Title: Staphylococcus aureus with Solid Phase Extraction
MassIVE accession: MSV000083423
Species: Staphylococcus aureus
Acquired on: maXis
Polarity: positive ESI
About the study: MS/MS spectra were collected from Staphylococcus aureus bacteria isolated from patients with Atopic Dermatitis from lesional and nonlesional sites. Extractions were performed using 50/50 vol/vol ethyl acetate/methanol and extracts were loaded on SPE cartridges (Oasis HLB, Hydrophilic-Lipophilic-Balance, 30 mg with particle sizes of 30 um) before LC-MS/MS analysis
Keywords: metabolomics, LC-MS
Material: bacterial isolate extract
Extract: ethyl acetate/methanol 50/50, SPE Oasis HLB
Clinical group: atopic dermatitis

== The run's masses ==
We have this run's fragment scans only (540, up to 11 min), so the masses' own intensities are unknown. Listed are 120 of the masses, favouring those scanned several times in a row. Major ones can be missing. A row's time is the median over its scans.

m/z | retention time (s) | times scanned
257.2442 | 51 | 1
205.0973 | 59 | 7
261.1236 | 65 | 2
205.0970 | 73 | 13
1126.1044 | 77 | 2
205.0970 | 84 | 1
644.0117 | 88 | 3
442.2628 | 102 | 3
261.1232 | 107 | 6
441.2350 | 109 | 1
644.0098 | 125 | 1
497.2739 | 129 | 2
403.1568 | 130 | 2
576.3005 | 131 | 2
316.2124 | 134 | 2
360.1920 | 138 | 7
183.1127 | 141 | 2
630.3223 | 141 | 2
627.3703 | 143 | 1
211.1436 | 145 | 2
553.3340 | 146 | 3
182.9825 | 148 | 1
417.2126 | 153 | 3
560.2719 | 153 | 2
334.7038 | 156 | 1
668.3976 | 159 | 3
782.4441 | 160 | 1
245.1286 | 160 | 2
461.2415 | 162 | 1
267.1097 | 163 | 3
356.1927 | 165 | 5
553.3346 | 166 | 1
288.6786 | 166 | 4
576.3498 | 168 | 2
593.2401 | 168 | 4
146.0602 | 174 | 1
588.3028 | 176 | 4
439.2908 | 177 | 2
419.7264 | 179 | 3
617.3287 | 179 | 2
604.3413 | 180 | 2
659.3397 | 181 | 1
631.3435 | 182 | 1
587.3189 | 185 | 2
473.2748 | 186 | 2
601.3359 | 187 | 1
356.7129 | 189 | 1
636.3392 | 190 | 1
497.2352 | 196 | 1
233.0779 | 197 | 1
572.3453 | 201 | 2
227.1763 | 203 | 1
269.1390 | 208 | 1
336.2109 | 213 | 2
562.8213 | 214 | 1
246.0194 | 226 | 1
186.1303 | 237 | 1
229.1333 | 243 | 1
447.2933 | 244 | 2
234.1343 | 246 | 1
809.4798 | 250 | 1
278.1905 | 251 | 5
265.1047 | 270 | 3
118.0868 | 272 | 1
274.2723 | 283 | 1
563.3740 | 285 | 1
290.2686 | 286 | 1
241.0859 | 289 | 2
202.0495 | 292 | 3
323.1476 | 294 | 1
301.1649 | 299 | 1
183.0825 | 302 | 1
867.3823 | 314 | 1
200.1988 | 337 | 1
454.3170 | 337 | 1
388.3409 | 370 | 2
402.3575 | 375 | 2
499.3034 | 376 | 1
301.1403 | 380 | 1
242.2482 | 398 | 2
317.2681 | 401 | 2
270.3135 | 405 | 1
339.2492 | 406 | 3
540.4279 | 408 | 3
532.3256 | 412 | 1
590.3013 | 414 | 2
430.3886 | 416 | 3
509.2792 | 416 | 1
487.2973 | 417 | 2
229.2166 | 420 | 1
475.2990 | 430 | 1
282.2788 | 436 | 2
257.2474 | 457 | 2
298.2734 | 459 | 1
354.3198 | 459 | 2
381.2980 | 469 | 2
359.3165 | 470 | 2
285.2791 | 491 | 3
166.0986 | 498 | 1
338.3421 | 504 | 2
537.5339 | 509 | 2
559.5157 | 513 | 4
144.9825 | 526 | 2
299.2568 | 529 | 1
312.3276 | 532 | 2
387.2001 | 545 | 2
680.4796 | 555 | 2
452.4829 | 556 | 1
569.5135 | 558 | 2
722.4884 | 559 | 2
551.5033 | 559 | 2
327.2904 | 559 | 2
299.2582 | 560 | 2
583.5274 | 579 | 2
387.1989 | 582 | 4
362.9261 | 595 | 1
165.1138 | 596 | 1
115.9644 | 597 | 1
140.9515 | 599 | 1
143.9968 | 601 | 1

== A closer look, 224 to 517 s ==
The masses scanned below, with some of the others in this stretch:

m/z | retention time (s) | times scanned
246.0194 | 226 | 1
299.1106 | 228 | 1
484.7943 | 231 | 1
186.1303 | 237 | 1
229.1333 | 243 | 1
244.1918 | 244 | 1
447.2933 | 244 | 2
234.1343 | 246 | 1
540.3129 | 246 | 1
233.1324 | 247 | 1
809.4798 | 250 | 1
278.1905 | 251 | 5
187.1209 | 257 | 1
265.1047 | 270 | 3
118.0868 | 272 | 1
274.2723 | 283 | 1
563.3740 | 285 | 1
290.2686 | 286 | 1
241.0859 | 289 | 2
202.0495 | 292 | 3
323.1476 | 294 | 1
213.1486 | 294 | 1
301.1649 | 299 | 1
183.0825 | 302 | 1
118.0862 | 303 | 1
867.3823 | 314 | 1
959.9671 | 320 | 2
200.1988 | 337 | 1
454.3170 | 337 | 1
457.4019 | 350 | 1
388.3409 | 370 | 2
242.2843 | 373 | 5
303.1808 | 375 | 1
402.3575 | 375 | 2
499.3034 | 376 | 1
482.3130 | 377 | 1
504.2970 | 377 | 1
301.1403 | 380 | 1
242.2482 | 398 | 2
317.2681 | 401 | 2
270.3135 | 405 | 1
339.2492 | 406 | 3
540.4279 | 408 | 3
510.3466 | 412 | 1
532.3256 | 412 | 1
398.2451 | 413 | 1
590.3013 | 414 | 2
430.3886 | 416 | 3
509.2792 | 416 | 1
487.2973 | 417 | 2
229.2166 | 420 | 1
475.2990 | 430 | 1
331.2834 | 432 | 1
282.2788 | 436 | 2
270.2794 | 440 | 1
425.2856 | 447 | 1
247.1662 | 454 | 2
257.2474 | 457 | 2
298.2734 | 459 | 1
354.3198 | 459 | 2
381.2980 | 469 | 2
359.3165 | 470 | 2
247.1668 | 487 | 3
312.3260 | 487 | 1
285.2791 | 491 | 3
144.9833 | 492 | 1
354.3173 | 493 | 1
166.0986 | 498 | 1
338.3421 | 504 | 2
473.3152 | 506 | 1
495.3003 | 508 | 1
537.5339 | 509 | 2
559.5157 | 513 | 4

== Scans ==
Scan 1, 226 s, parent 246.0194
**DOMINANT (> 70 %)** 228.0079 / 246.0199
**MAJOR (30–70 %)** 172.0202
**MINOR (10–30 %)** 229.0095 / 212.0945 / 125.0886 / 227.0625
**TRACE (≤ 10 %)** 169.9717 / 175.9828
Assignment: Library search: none. Formula: undetermined. Precursor loses H2O to 228.0079, C2H2O3 to 172.0202.

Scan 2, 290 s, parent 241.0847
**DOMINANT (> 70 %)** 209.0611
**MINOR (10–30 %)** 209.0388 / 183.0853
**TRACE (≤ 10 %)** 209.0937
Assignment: [M+H]+ of C15H12O3, probably Methyl 2-benzoylbenzoate, COC(=O)c1ccccc1C(=O)c1ccccc1. A better scan would help confirm this. (p = 0.73).
Peak formulas, by exact mass: 209.0611 C14H9O2+
Structure candidates for C15H12O3 [M+H]+, most likely first: Methyl 2-benzoylbenzoate, COC(=O)c1ccccc1C(=O)c1ccccc1: 0.73 | none of these: 0.27

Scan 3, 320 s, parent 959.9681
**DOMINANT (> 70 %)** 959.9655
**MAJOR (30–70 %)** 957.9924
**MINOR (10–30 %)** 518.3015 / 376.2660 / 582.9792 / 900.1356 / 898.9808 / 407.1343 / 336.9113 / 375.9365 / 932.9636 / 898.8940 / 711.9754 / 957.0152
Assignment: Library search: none. Formula: undetermined. Precursor loses HCN to 932.9636.

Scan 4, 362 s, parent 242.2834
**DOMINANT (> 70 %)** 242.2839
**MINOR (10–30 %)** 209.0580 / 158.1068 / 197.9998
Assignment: Tentative composition C16H36N+.

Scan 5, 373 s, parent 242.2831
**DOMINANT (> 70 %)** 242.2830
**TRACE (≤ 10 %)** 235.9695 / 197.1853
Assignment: Tentative composition C16H36N+. A better scan would help confirm this.

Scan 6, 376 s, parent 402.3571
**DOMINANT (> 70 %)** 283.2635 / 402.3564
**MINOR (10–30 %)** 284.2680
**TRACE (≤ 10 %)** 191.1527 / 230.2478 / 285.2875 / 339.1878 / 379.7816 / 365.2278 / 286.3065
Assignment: [M]+ of C23H48NO4; a weak lead is 2-hexadecanoyloxyethyl-bis(2-hydroxyethyl)-methylazanium, CCCCCCCCCCCCCCCC(=O)OCC[N+](C)(CCO)CCO or something close to it. A better scan would help confirm this. (p = 0.64).
Peak formulas, by exact mass: 402.3564 C23H48NO4+ precursor | 283.2635 C18H35O2+

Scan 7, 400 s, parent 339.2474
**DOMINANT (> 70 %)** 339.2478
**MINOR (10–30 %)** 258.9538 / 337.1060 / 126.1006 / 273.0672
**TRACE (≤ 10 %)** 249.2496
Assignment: Tentative composition C18H36NaO4+. Another ion of the same compound would help confirm this.

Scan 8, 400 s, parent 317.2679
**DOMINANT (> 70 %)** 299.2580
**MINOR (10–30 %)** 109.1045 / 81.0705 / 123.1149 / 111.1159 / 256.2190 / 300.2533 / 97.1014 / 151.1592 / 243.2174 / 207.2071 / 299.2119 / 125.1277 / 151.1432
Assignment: Tentatively the lipid MG 15:0 (C18H36O4, [M+H]+). (p = 0.62).
Peak formulas, by exact mass: 299.2580 C18H35O3+ | 123.1149 C9H15+ | 111.1159 C8H15+ | 97.1014 C7H13+ | 81.0705 C6H9+

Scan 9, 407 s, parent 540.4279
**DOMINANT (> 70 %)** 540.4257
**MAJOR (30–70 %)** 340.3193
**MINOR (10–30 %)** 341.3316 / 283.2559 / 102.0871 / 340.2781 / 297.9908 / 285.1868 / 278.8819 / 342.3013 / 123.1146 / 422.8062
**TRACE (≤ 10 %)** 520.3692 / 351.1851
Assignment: Tentative composition C31H58NO6+. A better scan would help confirm this.

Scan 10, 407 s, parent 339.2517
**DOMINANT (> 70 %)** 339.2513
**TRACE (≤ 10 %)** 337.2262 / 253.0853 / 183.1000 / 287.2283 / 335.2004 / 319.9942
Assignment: Comes out with scan 8, and together they fit one molecule, C18H36O4, as [M+H]+ there and [M+Na]+ here. The ion is then C18H36NaO4+.

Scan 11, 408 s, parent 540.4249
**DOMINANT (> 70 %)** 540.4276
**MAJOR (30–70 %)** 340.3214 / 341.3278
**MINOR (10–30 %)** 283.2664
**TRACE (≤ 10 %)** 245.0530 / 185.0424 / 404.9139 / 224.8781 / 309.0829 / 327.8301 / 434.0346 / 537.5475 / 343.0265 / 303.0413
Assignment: Tentative composition C31H58NO6+. A better scan would help confirm this. (p = 0.71).
Peak formulas, by exact mass: 540.4276 C31H58NO6+ precursor | 340.3214 C21H42NO2+ | 185.0424 C8H9O5+

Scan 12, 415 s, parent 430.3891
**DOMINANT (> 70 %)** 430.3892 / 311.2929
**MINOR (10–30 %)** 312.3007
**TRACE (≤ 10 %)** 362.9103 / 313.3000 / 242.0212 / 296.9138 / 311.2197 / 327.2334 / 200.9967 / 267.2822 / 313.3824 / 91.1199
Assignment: [M]+ of C25H52NO4; a weak lead is bis(2-hydroxyethyl)-methyl-(2-octadecanoyloxyethyl)azanium, CCCCCCCCCCCCCCCCCC(=O)OCC[N+](C)(CCO)CCO or something close to it. (p = 0.61).
Peak formulas, by exact mass: 430.3892 C25H52NO4+ precursor | 311.2929 C20H39O2+

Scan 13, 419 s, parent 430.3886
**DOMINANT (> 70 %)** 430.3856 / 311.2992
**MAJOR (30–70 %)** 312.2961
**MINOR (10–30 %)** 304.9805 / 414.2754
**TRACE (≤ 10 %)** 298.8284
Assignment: Tentative composition C25H52NO4+. Much of the strong signal is not assigned to this ion.

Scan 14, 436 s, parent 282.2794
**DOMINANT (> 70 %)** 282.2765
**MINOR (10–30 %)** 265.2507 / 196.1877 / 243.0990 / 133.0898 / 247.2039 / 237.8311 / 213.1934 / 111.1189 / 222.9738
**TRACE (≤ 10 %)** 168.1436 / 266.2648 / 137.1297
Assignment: Ion formula C18H36NO+; adduct and structure open. A better scan would help confirm this.

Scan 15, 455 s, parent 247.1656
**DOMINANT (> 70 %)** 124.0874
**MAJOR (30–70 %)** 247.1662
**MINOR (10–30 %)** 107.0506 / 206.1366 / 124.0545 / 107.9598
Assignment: Ion formula C12H19N6+; adduct and structure open. A better scan would help confirm this. (p = 0.92).
Peak formulas, by exact mass: 247.1662 C12H19N6+ precursor | 124.0874 C6H10N3+

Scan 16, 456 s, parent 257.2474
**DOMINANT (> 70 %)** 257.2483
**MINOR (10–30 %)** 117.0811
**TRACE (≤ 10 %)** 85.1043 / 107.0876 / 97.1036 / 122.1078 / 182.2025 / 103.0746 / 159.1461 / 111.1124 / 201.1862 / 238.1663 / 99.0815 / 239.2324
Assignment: Tentative composition C16H33O2+.

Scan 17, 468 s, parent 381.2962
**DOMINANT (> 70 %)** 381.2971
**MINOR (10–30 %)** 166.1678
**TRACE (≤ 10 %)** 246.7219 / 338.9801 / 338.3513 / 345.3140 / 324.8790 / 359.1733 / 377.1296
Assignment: Tentative composition C21H42NaO4+. Another ion of the same compound would help confirm this.

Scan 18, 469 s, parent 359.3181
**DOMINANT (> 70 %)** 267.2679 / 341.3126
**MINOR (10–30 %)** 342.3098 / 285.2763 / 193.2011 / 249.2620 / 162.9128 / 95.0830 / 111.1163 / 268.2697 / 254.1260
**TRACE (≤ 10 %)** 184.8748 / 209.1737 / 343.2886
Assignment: Tentative composition C21H43O4+. (p = 0.64).
Peak formulas, by exact mass: 285.2763 C18H37O2+ | 267.2679 C18H35O+ | 111.1163 C8H15+

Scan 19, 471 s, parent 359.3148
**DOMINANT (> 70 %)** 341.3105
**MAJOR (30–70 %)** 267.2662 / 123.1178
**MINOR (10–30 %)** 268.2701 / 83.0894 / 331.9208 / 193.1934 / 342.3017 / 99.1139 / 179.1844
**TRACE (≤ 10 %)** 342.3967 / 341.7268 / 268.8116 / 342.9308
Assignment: Ion formula C21H43O4+; adduct and structure open. A better scan would help confirm this. Much of the strong signal is not assigned to this ion.

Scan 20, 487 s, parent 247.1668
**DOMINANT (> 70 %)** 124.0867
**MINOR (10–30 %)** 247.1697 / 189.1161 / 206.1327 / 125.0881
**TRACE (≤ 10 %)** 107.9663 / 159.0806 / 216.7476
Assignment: Tentative composition C12H19N6+. A better scan would help confirm this. (p = 0.83).
Peak formulas, by exact mass: 124.0867 C6H10N3+

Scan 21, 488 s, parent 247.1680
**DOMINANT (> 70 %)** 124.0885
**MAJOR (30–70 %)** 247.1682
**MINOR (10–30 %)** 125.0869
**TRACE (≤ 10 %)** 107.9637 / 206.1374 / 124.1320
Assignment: Tentative composition C12H19N6+. A better scan would help confirm this. Much of the strong signal is not assigned to this ion.

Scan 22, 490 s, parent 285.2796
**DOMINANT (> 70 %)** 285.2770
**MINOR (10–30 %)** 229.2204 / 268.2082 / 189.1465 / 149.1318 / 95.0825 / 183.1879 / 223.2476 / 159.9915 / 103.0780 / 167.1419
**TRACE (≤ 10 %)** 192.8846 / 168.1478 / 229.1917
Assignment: Tentative composition C18H37O2+. A better scan would help confirm this.

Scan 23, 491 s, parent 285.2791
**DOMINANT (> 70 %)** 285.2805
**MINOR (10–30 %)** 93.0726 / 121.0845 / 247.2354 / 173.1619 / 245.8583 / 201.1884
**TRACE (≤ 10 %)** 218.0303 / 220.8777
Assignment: Ion formula C18H37O2+; adduct and structure open. A better scan would help confirm this.

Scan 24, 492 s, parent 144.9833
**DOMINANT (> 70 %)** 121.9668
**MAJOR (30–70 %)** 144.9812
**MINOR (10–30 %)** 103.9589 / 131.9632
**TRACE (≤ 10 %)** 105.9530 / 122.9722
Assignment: Tentative composition C5H2N2NaS+. A better scan would help confirm this. Much of the strong signal is not assigned to this ion.

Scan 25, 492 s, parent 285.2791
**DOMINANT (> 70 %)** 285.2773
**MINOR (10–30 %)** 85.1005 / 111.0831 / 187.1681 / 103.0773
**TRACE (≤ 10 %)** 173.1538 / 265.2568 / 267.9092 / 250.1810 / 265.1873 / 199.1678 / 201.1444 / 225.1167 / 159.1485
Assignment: Tentative composition C18H37O2+.

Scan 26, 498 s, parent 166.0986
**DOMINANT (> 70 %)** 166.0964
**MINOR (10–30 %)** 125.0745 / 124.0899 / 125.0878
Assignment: Tentative composition C8H12N3O+. A better scan would help confirm this.

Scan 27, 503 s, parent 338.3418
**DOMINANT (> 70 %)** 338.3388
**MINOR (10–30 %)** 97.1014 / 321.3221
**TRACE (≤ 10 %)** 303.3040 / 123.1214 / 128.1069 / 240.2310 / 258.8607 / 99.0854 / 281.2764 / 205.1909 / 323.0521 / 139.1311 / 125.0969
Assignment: Tentative composition C22H44NO+.

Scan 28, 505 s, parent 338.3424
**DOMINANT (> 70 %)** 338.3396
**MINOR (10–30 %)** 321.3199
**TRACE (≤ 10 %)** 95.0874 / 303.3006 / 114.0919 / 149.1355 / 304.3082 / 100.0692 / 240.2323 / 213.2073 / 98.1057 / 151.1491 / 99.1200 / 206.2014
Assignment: Ion formula C22H44NO+; adduct and structure open. A better scan would help confirm this.

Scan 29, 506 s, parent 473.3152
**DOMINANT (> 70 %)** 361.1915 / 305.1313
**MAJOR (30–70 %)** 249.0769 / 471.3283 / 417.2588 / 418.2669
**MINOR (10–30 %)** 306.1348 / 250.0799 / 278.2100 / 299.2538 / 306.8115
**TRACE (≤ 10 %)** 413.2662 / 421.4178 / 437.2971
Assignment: Ion formula C29H46O3P+; adduct and structure open. A better scan would help confirm this.

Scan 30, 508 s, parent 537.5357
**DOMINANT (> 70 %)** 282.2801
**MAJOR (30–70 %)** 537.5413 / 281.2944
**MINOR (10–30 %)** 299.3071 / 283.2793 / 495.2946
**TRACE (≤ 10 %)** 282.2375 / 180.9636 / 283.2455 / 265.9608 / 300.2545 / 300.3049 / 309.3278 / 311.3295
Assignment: [M+H]+ of C34H68N2O2; a weak lead is N-[2-(hexadecanoylamino)ethyl]hexadecanamide, CCCCCCCCCCCCCCCC(=O)NCCNC(=O)CCCCCCCCCCCCCCC or something close to it. A better scan would help confirm this. (p = 0.63).
Peak formulas, by exact mass: 311.3295 C21H43O+ | 309.3278 C20H41N2+ | 299.3071 C18H39N2O+ | 282.2801 C18H36NO+ | 281.2944 C18H37N2+

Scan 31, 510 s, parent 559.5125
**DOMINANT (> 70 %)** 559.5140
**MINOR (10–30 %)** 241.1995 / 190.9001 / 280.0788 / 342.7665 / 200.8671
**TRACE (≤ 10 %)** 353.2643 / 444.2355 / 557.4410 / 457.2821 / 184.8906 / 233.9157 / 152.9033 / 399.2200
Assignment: Appears at about the same time as scan 30, and together they fit one molecule, C34H68N2O2, as [M+H]+ there and [M+Na]+ here. The ion is then C34H68N2NaO2+.

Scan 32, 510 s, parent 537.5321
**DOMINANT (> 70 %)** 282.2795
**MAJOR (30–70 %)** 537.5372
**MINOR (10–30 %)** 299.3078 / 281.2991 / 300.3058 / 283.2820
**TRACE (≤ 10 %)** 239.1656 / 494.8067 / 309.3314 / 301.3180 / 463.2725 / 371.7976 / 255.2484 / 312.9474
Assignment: [M+H]+ of C34H68N2O2; a weak lead is N-[2-(hexadecanoylamino)ethyl]hexadecanamide, CCCCCCCCCCCCCCCC(=O)NCCNC(=O)CCCCCCCCCCCCCCC or something close to it. (p = 0.63). Class: Fatty Acyls. A better scan would help confirm this.
Peak formulas, by exact mass: 537.5372 C34H69N2O2+ precursor | 299.3078 C18H39N2O+ | 282.2795 C18H36NO+

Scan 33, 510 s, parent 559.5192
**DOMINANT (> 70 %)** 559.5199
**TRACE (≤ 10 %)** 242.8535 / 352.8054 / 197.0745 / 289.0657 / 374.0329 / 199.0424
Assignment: Elutes with scan 30, and together they fit one molecule, C34H68N2O2, as [M+H]+ there and [M+Na]+ here. So this ion is probably C34H68N2NaO2+.

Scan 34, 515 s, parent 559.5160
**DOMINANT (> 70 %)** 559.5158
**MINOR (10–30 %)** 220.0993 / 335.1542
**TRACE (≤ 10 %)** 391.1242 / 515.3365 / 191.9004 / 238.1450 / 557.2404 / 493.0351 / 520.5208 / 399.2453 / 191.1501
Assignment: Appears at about the same time as scan 30, and together they fit one molecule, C34H68N2O2, as [M+H]+ there and [M+Na]+ here. The ion is then C34H68N2NaO2+.

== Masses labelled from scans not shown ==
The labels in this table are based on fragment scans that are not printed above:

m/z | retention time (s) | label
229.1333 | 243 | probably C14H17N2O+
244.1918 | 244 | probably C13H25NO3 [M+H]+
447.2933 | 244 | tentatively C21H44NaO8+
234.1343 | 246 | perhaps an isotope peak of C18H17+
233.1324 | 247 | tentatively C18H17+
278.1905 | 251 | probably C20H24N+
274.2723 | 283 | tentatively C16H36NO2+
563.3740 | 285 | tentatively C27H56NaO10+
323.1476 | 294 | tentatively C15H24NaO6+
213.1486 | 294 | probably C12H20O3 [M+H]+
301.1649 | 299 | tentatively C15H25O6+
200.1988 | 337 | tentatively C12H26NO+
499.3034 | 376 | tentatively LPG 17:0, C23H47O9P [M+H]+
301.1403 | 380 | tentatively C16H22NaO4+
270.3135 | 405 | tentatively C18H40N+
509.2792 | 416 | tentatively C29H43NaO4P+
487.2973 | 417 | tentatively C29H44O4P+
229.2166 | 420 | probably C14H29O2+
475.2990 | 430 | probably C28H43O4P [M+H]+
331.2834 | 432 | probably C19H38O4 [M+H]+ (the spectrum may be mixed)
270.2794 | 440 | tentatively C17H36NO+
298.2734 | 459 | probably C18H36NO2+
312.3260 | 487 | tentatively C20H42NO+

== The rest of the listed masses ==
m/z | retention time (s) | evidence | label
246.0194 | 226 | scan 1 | unassigned
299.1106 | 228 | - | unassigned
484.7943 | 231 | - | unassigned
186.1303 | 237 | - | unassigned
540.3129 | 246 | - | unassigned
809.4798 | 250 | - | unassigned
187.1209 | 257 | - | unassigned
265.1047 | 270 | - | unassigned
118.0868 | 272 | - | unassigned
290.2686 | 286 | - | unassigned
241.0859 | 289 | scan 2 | likely Methyl 2-benzoylbenzoate, C15H12O3 [M+H]+, usually a lab contaminant
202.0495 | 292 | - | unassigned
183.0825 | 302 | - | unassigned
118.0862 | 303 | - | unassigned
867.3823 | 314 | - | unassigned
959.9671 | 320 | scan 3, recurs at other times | unassigned (perhaps background, or a peak's tail)
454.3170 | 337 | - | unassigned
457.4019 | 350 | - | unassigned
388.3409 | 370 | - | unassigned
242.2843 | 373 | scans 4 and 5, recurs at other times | tentatively C16H36N+ (perhaps background, or a peak's tail)
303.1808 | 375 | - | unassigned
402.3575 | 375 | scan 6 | tentatively 2-hexadecanoyloxyethyl-bis(2-hydroxyethyl)-methylazanium or an isomer, C23H48NO4 [M]+, usually a lab contaminant
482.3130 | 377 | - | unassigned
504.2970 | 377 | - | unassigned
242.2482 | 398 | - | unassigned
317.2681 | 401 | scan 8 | tentatively MG 15:0, C18H36O4 [M+H]+
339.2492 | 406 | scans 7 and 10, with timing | probably [M+Na]+ of the molecule that gives 317.2681 (tentatively MG 15:0)
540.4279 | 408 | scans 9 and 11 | tentatively C31H58NO6+
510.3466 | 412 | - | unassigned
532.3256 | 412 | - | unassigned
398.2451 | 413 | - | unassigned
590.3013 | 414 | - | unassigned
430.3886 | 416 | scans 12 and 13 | tentatively bis(2-hydroxyethyl)-methyl-(2-octadecanoyloxyethyl)azanium or an isomer, C25H52NO4 [M]+, usually a lab contaminant
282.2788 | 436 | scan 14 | probably C18H36NO+
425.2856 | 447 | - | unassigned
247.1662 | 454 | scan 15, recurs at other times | probably C12H19N6+ (perhaps background, or a peak's tail)
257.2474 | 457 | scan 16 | tentatively C16H33O2+
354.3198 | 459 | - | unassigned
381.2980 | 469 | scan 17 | tentatively C21H42NaO4+
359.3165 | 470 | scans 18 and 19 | tentatively C21H43O4+
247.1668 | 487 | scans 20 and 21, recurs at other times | tentatively C12H19N6+ (perhaps background, or a peak's tail)
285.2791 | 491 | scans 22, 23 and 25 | tentatively C18H37O2+
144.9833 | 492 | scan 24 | tentatively C5H2N2NaS+ (the spectrum may be mixed)
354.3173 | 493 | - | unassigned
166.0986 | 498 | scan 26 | tentatively C8H12N3O+
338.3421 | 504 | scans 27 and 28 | tentatively C22H44NO+
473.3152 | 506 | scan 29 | probably C29H46O3P+
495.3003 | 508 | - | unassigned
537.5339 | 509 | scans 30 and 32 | tentatively N-[2-(hexadecanoylamino)ethyl]hexadecanamide or an isomer, C34H68N2O2 [M+H]+, usually a lab contaminant
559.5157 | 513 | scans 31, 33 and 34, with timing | probably [M+Na]+ of the molecule that gives 537.5339 (tentatively N-[2-(hexadecanoylamino)ethyl]hexadecanamide or an isomer), usually a lab contaminant

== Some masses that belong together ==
- At 401 s, 2 masses probably come from one molecule, tentatively MG 15:0 (C18H36O4): 317.2681 [M+H]+ and 339.2492 [M+Na]+.
- At 509 s, 2 masses probably come from one molecule, tentatively N-[2-(hexadecanoylamino)ethyl]hexadecanamide or an isomer (C34H68N2O2), usually a lab contaminant: 537.5339 [M+H]+ and 559.5157 [M+Na]+.